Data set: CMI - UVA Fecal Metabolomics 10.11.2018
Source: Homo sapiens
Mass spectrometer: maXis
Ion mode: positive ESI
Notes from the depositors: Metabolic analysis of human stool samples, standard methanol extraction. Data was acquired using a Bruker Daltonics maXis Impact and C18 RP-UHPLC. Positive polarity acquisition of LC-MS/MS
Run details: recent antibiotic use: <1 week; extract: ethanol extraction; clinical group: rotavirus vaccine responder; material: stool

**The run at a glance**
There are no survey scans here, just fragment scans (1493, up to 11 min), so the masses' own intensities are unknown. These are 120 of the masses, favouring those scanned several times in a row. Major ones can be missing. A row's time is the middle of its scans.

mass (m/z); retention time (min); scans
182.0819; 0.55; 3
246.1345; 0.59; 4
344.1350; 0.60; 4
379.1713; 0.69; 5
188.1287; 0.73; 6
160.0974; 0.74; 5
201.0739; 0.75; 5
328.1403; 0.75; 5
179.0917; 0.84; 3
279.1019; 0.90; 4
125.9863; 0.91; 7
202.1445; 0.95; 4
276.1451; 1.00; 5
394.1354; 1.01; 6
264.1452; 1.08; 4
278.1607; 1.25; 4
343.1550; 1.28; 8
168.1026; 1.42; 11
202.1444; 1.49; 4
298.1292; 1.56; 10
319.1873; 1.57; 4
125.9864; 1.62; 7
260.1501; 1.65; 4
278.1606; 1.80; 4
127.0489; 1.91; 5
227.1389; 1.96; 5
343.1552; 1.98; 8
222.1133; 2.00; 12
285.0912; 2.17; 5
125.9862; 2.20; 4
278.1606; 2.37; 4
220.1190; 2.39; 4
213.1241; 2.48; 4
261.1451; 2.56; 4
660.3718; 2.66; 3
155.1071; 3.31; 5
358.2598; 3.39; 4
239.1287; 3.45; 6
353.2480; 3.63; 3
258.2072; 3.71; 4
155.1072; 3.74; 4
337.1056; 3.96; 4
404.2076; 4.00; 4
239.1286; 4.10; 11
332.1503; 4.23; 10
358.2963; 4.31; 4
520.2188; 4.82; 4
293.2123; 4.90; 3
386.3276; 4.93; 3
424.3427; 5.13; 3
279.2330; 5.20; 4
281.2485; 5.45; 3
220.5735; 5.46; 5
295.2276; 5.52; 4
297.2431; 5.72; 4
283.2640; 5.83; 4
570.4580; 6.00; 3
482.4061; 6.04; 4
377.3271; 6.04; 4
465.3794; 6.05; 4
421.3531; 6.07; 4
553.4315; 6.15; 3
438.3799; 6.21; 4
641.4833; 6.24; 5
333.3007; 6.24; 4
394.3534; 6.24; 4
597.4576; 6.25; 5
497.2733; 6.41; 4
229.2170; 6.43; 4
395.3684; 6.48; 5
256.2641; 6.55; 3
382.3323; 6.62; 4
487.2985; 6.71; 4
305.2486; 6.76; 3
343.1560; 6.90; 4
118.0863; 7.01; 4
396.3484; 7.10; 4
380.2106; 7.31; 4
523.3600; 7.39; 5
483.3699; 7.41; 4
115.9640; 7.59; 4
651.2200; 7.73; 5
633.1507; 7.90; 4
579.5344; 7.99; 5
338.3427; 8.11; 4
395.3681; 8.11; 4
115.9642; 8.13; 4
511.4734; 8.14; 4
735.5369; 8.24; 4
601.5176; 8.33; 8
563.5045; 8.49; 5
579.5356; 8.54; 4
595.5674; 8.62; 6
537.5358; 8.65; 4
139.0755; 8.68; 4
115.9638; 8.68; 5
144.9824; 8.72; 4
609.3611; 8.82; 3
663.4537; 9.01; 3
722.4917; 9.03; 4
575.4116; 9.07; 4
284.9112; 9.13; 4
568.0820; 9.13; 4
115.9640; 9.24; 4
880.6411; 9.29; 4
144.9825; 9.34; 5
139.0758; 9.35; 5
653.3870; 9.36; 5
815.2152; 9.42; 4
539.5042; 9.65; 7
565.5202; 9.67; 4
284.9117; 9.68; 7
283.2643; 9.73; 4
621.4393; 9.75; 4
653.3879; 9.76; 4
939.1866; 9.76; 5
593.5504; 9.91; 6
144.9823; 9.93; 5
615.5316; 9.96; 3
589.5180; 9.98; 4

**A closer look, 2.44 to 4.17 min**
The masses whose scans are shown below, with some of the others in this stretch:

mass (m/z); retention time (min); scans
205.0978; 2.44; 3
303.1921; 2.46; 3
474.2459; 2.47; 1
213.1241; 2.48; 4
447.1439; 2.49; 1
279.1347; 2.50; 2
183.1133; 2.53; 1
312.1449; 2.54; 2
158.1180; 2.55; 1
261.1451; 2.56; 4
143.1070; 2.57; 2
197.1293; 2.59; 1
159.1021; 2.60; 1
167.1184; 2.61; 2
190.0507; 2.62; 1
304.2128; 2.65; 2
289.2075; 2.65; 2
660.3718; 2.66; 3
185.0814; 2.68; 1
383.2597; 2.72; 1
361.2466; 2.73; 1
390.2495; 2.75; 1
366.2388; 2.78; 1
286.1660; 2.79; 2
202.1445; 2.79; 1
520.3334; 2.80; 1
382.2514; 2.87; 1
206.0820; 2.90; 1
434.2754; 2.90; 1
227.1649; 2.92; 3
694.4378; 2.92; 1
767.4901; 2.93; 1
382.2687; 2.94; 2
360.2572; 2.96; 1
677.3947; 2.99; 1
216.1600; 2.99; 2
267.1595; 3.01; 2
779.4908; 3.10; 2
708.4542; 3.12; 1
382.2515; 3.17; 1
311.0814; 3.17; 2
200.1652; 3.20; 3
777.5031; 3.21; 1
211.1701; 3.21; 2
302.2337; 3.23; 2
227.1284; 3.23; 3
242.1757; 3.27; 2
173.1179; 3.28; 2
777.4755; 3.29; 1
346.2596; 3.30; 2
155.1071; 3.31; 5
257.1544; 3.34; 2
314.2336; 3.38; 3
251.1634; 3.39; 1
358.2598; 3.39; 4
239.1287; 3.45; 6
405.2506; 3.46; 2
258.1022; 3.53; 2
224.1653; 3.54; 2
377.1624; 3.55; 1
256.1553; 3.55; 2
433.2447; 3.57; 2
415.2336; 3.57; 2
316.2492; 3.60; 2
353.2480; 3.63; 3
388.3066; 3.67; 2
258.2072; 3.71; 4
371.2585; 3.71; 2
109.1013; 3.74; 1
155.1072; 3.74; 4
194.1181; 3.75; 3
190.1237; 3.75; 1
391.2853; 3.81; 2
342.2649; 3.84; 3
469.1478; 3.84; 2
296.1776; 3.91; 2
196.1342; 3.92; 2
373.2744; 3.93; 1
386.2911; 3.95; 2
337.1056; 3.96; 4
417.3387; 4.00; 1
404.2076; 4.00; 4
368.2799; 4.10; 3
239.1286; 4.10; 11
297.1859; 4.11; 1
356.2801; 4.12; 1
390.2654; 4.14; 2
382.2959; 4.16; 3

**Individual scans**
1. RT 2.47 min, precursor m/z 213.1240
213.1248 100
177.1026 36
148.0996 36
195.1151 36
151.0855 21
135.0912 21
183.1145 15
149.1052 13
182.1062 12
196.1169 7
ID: Ion C10H17N2O3+, likely [M+H]+ of C10H16N2O3; structure open. Class: Diazines.
Chance of each structure for C10H16N2O3 [M+H]+:
  OCCc1cnc(CCO)c(CCO)n1 (in silico) (0.13)
  2-[2,6-bis(2-hydroxyethyl)pyrimidin-4-yl]ethanol, OCCc1cc(CCO)nc(CCO)n1 (0.11)
  other (0.76)
Peak formulas, by exact mass:
  m/z 135.0912 C8H11N2+
  m/z 148.0996 C9H12N2+•
  m/z 151.0855 C8H11N2O+
  m/z 177.1026 C10H13N2O+
  m/z 182.1062 C9H14N2O2+•
  m/z 213.1248 C10H17N2O3+ precursor

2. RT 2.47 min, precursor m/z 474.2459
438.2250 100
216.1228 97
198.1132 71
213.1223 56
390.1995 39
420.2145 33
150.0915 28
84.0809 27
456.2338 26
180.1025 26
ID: Ion C21H36N3O9+, likely [M+H]+ of C21H35N3O9; structure open.
Chance of each structure for C21H35N3O9 [M+H]+:
  CC(C)C(NCC(=O)C(O)C(O)C(O)CO)C(=O)N1CCCC1C(=O)N1CCCC1C(=O)O (in silico) (0.21)
  other (0.79)
Peak formulas, by exact mass:
  m/z 84.0809 C5H10N+
  m/z 150.0915 C9H12NO+
  m/z 180.1025 C10H14NO2+
  m/z 198.1132 C10H16NO3+
  m/z 213.1223 C10H17N2O3+
  m/z 216.1228 C10H18NO4+
  m/z 390.1995 C17H30N2O8+•
  m/z 420.2145 C21H30N3O6+
  m/z 438.2250 C21H32N3O7+
  m/z 456.2338 C21H34N3O8+

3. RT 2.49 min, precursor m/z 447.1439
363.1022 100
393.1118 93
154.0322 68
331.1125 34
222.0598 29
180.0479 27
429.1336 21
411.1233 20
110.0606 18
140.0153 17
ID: Neutral losses: H2O to 429.1336, 2 H2O to 411.1233, 3 H2O to 393.1118. Candidate ion formulas, none certain: C18H27N2O9S+, score 0.28. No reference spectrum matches.

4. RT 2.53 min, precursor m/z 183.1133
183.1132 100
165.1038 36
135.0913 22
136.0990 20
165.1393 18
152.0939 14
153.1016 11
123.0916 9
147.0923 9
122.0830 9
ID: Ion formula C9H15N2O2+; adduct and structure open. May be an in-source fragment.
Peak formulas, by exact mass:
  m/z 122.0830 C7H10N2+•
  m/z 123.0916 C7H11N2+
  m/z 135.0913 C8H11N2+
  m/z 136.0990 C8H12N2+•
  m/z 147.0923 C9H11N2+
  m/z 152.0939 C8H12N2O+•
  m/z 153.1016 C8H13N2O+
  m/z 183.1132 C9H15N2O2+ precursor

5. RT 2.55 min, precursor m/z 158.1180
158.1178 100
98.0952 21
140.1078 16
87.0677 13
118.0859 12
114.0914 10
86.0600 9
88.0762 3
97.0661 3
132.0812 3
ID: Ion C8H16NO2+, likely [M+H]+ of C8H15NO2; structure open.
Peak formulas, by exact mass:
  m/z 86.0600 C4H8NO+
  m/z 88.0762 C4H10NO+
  m/z 97.0661 C6H9O+
  m/z 114.0914 C6H12NO+
  m/z 118.0859 C5H12NO2+
  m/z 140.1078 C8H14NO+
  m/z 158.1178 C8H16NO2+ precursor

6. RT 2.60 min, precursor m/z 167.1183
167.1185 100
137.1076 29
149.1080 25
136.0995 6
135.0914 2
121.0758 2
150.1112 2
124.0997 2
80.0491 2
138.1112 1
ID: Ion C9H15N2O+, likely [M+H]+ of C9H14N2O; structure open. Class: Diazines.
Chance of each structure for C9H14N2O [M+H]+:
  2-(3,5,6-trimethylpyrazin-2-yl)ethanol, Cc1nc(C)c(CCO)nc1C (0.18)
  other (0.82)
Peak formulas, by exact mass:
  m/z 80.0491 C5H6N+
  m/z 121.0758 C7H9N2+
  m/z 135.0914 C8H11N2+
  m/z 136.0995 C8H12N2+•
  m/z 137.1076 C8H13N2+
  m/z 149.1080 C9H13N2+
  m/z 167.1185 C9H15N2O+ precursor

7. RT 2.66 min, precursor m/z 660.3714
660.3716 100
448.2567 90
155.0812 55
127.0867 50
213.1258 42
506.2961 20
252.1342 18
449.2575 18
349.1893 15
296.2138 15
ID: Ion C32H50N7O8+, likely [M+H]+ of C32H49N7O8; structure open. Class: Polypeptides.
Chance of each structure for C32H49N7O8 [M+H]+:
  CC(C)C(NC(=O)C1CCCN1C(=O)C1CCCN1C(=O)C1CCCN1C(=O)CN)C(=O)N1CCCC1C(=O)N1CCCC1C(=O)O (in silico) (0.15)
  other (0.85)
Peak formulas, by exact mass:
  m/z 127.0867 C6H11N2O+
  m/z 155.0812 C7H11N2O2+
  m/z 213.1258 C13H15N3+•
  m/z 252.1342 C12H18N3O3+
  m/z 660.3716 C32H50N7O8+ precursor

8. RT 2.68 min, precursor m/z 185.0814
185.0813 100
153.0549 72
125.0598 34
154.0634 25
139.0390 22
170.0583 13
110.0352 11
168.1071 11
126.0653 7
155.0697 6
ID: Tentative: 3,4,5-Trimethoxyphenol (C9H12O4, [M+H]+), c1(OC)cc(O)cc(OC)c1OC, or a close isomer.
Peak formulas, by exact mass:
  m/z 110.0352 C6H6O2+•
  m/z 125.0598 C7H9O2+
  m/z 139.0390 C7H7O3+
  m/z 153.0549 C8H9O3+
  m/z 154.0634 C8H10O3+•
  m/z 170.0583 C8H10O4+•
  m/z 185.0813 C9H13O4+ precursor

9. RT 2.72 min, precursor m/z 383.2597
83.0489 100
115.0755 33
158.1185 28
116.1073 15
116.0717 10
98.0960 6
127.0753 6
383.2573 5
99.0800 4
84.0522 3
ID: By mass alone: 158.1185 C8H16NO2+, 116.0717 C5H10NO2+, 98.0960 C6H12N+. No confident formula. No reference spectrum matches.

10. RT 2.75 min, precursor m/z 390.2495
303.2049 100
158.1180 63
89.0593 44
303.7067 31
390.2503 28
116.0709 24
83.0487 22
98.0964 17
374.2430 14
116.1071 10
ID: By mass alone: 116.0709 C5H10NO2+, 98.0964 C6H12N+, 89.0593 C4H9O2+. Candidate ion formulas, none certain: C19H36NO7+, score 0.34. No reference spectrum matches.

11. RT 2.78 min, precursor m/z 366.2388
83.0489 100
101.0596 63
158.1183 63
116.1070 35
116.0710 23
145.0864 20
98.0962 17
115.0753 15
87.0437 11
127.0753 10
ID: By mass alone: 158.1183 C8H16NO2+, 116.0710 C5H10NO2+, 98.0962 C6H12N+, 87.0437 C4H7O2+. Candidate ion formulas, none certain: C19H32N3O4+, score 0.41. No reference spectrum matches.

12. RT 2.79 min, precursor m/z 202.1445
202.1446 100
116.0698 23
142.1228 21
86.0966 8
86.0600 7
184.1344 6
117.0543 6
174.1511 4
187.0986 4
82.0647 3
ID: Ion formula C10H20NO3+; adduct and structure open.
Peak formulas, by exact mass:
  m/z 82.0647 C5H8N+
  m/z 86.0600 C4H8NO+
  m/z 86.0966 C5H12N+
  m/z 116.0698 C5H10NO2+
  m/z 117.0543 C5H9O3+
  m/z 142.1228 C8H16NO+
  m/z 184.1344 C10H18NO2+
  m/z 202.1446 C10H20NO3+ precursor

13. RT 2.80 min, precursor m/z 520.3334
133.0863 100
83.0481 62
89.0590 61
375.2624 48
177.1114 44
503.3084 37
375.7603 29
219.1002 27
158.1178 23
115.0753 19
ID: Ion formula C22H50NO12+; adduct and structure open.
Peak formulas, by exact mass:
  m/z 83.0481 C5H7O+
  m/z 89.0590 C4H9O2+
  m/z 115.0753 C6H11O2+
  m/z 133.0863 C6H13O3+
  m/z 158.1178 C8H16NO2+
  m/z 177.1114 C8H17O4+
  m/z 219.1002 C13H15O3+
  m/z 503.3084 C22H47O12+

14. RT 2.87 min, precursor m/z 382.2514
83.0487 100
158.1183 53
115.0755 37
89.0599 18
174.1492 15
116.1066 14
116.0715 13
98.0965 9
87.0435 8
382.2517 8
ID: By mass alone: 158.1183 C8H16NO2+, 116.0715 C5H10NO2+, 98.0965 C6H12N+, 89.0599 C4H9O2+, 87.0435 C4H7O2+. Candidate ion formulas, none certain: C21H37NO3P+, score 0.11. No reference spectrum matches.

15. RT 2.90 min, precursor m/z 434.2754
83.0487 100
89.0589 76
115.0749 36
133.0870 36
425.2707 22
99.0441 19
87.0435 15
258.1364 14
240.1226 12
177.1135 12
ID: By mass alone: 89.0589 C4H9O2+, 87.0435 C4H7O2+. No confident formula. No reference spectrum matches.

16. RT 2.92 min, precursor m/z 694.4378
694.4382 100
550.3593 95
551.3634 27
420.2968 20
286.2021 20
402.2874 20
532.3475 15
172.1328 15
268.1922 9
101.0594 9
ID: Candidate ion formulas, none certain: C34H64NO13+, score 0.29. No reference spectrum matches.

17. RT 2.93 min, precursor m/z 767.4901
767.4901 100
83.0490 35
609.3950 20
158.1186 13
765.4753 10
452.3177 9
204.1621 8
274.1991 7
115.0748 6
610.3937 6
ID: By mass alone: 158.1186 C8H16NO2+. No confident formula. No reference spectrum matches.

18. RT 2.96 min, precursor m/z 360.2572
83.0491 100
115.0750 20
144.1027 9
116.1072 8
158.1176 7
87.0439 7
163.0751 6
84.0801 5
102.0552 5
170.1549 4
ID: Candidate ion formulas, none certain: C19H38NO3S+, score 0.79. The first would be C19H37NO3S as [M+H]+. Assuming C19H38NO3S+: peaks explained: 170.1549 C10H20NO+, 163.0751 C10H11O2+, 158.1176 C8H16NO2+, 144.1027 C7H14NO2+, 116.1072 C6H14NO+, 115.0750 C6H11O2+, 102.0552 C4H8NO2+, 87.0439 C4H7O2+, 84.0801 C5H10N+, 83.0491 C5H7O+. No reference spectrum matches.

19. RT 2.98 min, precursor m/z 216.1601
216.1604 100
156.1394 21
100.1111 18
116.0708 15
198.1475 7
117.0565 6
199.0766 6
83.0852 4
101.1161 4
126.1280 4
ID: Ion C11H22NO3+, likely [M+H]+ of C11H21NO3; structure open.
Peak formulas, by exact mass:
  m/z 83.0852 C6H11+
  m/z 100.1111 C6H14N+
  m/z 116.0708 C5H10NO2+
  m/z 126.1280 C8H16N+
  m/z 156.1394 C9H18NO+
  m/z 198.1475 C11H20NO2+
  m/z 216.1604 C11H22NO3+ precursor

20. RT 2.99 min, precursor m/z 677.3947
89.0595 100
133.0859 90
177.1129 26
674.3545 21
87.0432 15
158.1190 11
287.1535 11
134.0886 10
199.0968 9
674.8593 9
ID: Best ion formula, uncertain: C32H53N8O8+. This spectrum alone may not be enough to confirm it.
Peak formulas, by exact mass:
  m/z 87.0432 C4H7O2+
  m/z 287.1535 C20H19N2+

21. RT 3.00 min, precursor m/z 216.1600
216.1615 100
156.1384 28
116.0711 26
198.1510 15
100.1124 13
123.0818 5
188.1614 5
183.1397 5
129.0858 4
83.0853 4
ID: Ion C11H22NO3+, likely [M+H]+ of C11H21NO3; structure open.
Peak formulas, by exact mass:
  m/z 83.0853 C6H11+
  m/z 100.1124 C6H14N+
  m/z 116.0711 C5H10NO2+
  m/z 123.0818 C8H11O+
  m/z 156.1384 C9H18NO+
  m/z 216.1615 C11H22NO3+ precursor

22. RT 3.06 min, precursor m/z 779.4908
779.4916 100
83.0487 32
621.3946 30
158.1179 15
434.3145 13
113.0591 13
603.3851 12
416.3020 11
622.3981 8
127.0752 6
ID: No confident formula. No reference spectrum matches.

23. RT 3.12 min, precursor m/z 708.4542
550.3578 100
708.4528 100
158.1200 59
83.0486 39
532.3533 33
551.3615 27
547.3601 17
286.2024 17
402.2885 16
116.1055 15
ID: Best ion formula, uncertain: C35H66NO13+.
Peak formulas, by exact mass:
  m/z 83.0486 C5H7O+
  m/z 286.2024 C15H28NO4+
  m/z 547.3601 C32H51O7+
  m/z 550.3578 C27H52NO10+
  m/z 708.4528 C35H66NO13+ precursor

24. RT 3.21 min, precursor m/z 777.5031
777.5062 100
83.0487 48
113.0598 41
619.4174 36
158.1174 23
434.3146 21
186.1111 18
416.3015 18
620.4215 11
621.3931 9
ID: No confident formula. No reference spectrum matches.

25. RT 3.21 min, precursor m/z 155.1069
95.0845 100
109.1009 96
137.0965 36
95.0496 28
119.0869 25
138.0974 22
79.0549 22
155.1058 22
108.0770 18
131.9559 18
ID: Ion formula C9H15O2+; adduct and structure open.
Chance of each structure for C9H14O2 [M+H]+:
  Octahydrocoumarin, trans-(-)-, O=C1CCC2CCCCC2O1 (0.20)
  5-pentyl-3H-furan-2-one, CCCCCC1=CCC(=O)O1 (0.08)
  4-methyl-2-propyl-2,5-dihydropyran-6-one, CCCC1C=C(C)CC(=O)O1 (0.04)
  5-[(Z)-pent-2-enyl]oxolan-2-one, CCC=CCC1CCC(=O)O1 (0.03)
  other (0.65)
Peak formulas, by exact mass:
  m/z 79.0549 C6H7+
  m/z 95.0496 C6H7O+
  m/z 95.0845 C7H11+
  m/z 109.1009 C8H13+
  m/z 137.0965 C9H13O+
  m/z 155.1058 C9H15O2+ precursor

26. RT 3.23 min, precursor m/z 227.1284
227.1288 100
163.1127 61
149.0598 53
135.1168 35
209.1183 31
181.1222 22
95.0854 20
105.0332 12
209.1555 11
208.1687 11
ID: Ion C12H19O4+, likely [M+H]+ of C12H18O4; structure open.
Peak formulas, by exact mass:
  m/z 95.0854 C7H11+
  m/z 105.0332 C7H5O+
  m/z 135.1168 C10H15+
  m/z 149.0598 C9H9O2+
  m/z 163.1127 C11H15O+
  m/z 181.1222 C11H17O2+
  m/z 209.1183 C12H17O3+
  m/z 227.1288 C12H19O4+ precursor

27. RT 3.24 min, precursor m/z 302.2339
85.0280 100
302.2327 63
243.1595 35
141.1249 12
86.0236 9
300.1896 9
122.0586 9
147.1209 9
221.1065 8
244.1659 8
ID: Ion formula C16H32NO4+; adduct and structure open. Class: Fatty Acyls.
Peak formulas, by exact mass:
  m/z 85.0280 C4H5O2+
  m/z 86.0236 C3H4NO2+
  m/z 243.1595 C13H23O4+
  m/z 302.2327 C16H32NO4+ precursor

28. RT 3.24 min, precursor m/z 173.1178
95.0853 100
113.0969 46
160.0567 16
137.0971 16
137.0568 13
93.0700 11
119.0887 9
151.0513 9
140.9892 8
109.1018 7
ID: Ion C9H17O3+, likely [M+H]+ of C9H16O3; structure open.
Peak formulas, by exact mass:
  m/z 93.0700 C7H9+
  m/z 95.0853 C7H11+
  m/z 109.1018 C8H13+
  m/z 113.0969 C7H13O+
  m/z 137.0971 C9H13O+

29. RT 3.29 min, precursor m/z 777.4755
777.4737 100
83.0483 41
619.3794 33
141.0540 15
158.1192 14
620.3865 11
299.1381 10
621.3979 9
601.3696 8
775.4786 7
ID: No confident formula. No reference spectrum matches.

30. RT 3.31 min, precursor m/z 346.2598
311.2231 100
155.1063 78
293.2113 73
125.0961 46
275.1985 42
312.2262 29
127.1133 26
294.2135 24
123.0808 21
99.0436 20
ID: Ion C18H36NO5+, likely [M+NH4]+ of C18H32O5; structure open.
Peak formulas, by exact mass:
  m/z 99.0436 C5H7O2+
  m/z 123.0808 C8H11O+
  m/z 125.0961 C8H13O+
  m/z 155.1063 C9H15O2+
  m/z 293.2113 C18H29O3+
  m/z 311.2231 C18H31O4+

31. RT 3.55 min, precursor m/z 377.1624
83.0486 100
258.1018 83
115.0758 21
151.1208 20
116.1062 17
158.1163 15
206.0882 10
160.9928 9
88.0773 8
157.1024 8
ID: By mass alone: 157.1024 C12H13+. No confident formula. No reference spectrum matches.

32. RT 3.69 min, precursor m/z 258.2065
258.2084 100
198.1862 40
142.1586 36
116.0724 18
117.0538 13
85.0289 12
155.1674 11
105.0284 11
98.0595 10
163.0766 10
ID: Ion C14H28NO3+, likely [M+H]+ of C14H27NO3; structure open.

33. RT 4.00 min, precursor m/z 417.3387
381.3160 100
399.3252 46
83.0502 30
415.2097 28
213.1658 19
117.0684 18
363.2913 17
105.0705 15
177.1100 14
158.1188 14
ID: Ion formula C27H45O3+; adduct and structure open.
Chance of each structure for C27H44O3 [M+H]+:
  Calcitriol, C=C1C(=CC=C2CCCC3(C)C2CCC3C(C)CCCC(C)(C)O)CC(O)CC1O (0.24)
  Secalciferol, C=C1CCC(O)CC1=CC=C1CCCC2(C)C1CCC2C(C)CCC(O)C(C)(C)O (0.18)
  epoxy-7alpha-hydroxycholesterol, CC(CCC1OC1(C)C)C1CCC2C3C(O)C=C4CC(O)CCC4(C)C3CCC12C (0.18)
  Tacalcitol, C=C1C(=CC=C2CCCC3(C)C2CCC3C(C)CCC(O)C(C)C)CC(O)CC1O (0.07)
  other (0.33)
Peak formulas, by exact mass:
  m/z 83.0502 C5H7O+
  m/z 105.0705 C8H9+
  m/z 363.2913 C23H39O3+
  m/z 381.3160 C27H41O+
  m/z 399.3252 C27H43O2+

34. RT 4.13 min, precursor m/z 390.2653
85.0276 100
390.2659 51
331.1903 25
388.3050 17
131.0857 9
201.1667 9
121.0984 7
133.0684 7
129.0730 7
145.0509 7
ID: Ion formula C23H36NO4+; adduct and structure open. Class: Fatty Acyls.
Peak formulas, by exact mass:
  m/z 85.0276 C4H5O2+
  m/z 131.0857 C10H11+
  m/z 331.1903 C20H27O4+
  m/z 390.2659 C23H36NO4+ precursor

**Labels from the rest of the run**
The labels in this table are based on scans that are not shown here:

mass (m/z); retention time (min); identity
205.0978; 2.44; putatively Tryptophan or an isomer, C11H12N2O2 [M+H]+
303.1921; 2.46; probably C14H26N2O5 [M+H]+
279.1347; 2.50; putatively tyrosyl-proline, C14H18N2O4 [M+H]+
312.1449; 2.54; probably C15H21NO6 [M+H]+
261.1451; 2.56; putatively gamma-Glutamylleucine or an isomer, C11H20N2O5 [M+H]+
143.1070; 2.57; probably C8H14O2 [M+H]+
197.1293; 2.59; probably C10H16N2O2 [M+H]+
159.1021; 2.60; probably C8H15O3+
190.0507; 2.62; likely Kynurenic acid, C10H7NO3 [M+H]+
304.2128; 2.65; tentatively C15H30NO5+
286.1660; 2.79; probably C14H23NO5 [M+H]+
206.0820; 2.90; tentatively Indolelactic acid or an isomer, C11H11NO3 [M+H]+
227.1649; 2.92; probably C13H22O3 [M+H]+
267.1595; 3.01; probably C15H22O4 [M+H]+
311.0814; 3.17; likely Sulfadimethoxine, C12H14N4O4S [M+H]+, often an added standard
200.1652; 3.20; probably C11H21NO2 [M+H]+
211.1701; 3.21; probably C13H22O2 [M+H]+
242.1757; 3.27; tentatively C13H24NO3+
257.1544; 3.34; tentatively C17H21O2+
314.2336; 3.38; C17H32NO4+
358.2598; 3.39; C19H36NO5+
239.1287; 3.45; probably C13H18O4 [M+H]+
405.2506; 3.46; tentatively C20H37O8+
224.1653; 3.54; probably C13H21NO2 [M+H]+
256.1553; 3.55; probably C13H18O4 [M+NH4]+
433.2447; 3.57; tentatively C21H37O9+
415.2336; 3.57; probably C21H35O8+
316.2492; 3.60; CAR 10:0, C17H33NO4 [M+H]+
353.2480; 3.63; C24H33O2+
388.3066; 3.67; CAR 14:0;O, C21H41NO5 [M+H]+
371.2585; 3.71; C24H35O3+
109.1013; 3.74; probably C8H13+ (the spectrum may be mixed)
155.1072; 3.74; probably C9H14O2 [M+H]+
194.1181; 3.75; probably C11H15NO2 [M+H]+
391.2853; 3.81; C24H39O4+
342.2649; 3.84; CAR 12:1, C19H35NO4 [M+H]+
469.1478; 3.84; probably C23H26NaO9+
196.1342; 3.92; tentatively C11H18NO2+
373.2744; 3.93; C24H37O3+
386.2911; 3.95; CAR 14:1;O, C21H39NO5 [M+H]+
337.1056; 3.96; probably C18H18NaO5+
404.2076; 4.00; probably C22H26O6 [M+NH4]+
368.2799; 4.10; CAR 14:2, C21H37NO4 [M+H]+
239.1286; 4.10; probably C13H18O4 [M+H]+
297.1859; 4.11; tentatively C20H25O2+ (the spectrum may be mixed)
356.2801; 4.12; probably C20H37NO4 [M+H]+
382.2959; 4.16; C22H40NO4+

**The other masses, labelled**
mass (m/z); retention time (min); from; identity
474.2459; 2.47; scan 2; probably C21H35N3O9 [M+H]+
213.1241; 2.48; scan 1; probably C10H16N2O3 [M+H]+
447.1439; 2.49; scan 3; no label
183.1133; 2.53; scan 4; C9H15N2O2+
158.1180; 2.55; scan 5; probably C8H15NO2 [M+H]+
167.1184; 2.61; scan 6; probably C9H14N2O [M+H]+
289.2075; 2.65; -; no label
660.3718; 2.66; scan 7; probably C32H49N7O8 [M+H]+
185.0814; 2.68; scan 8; tentatively 3,4,5-Trimethoxyphenol or an isomer, C9H12O4 [M+H]+
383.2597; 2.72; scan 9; no label
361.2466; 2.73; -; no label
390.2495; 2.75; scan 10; no label
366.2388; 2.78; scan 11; no label
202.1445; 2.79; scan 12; C10H20NO3+
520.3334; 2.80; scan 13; C22H50NO12+
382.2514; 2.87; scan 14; no label
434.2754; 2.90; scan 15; no label
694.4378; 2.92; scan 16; no label
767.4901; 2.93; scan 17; no label
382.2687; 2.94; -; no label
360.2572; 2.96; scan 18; no label
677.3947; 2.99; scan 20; tentatively C32H53N8O8+
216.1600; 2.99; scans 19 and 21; probably C11H21NO3 [M+H]+
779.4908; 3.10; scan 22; no label
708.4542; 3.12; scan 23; tentatively C35H66NO13+
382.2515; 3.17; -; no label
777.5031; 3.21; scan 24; no label
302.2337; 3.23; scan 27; C16H32NO4+
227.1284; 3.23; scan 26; probably C12H18O4 [M+H]+
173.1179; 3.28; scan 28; probably C9H16O3 [M+H]+
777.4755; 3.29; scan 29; no label
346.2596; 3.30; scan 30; probably C18H32O5 [M+NH4]+
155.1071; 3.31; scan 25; C9H15O2+
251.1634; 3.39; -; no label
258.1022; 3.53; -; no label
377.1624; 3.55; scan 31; no label
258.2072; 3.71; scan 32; probably C14H27NO3 [M+H]+
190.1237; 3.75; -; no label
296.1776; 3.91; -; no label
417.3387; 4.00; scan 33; C27H45O3+
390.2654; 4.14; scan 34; C23H36NO4+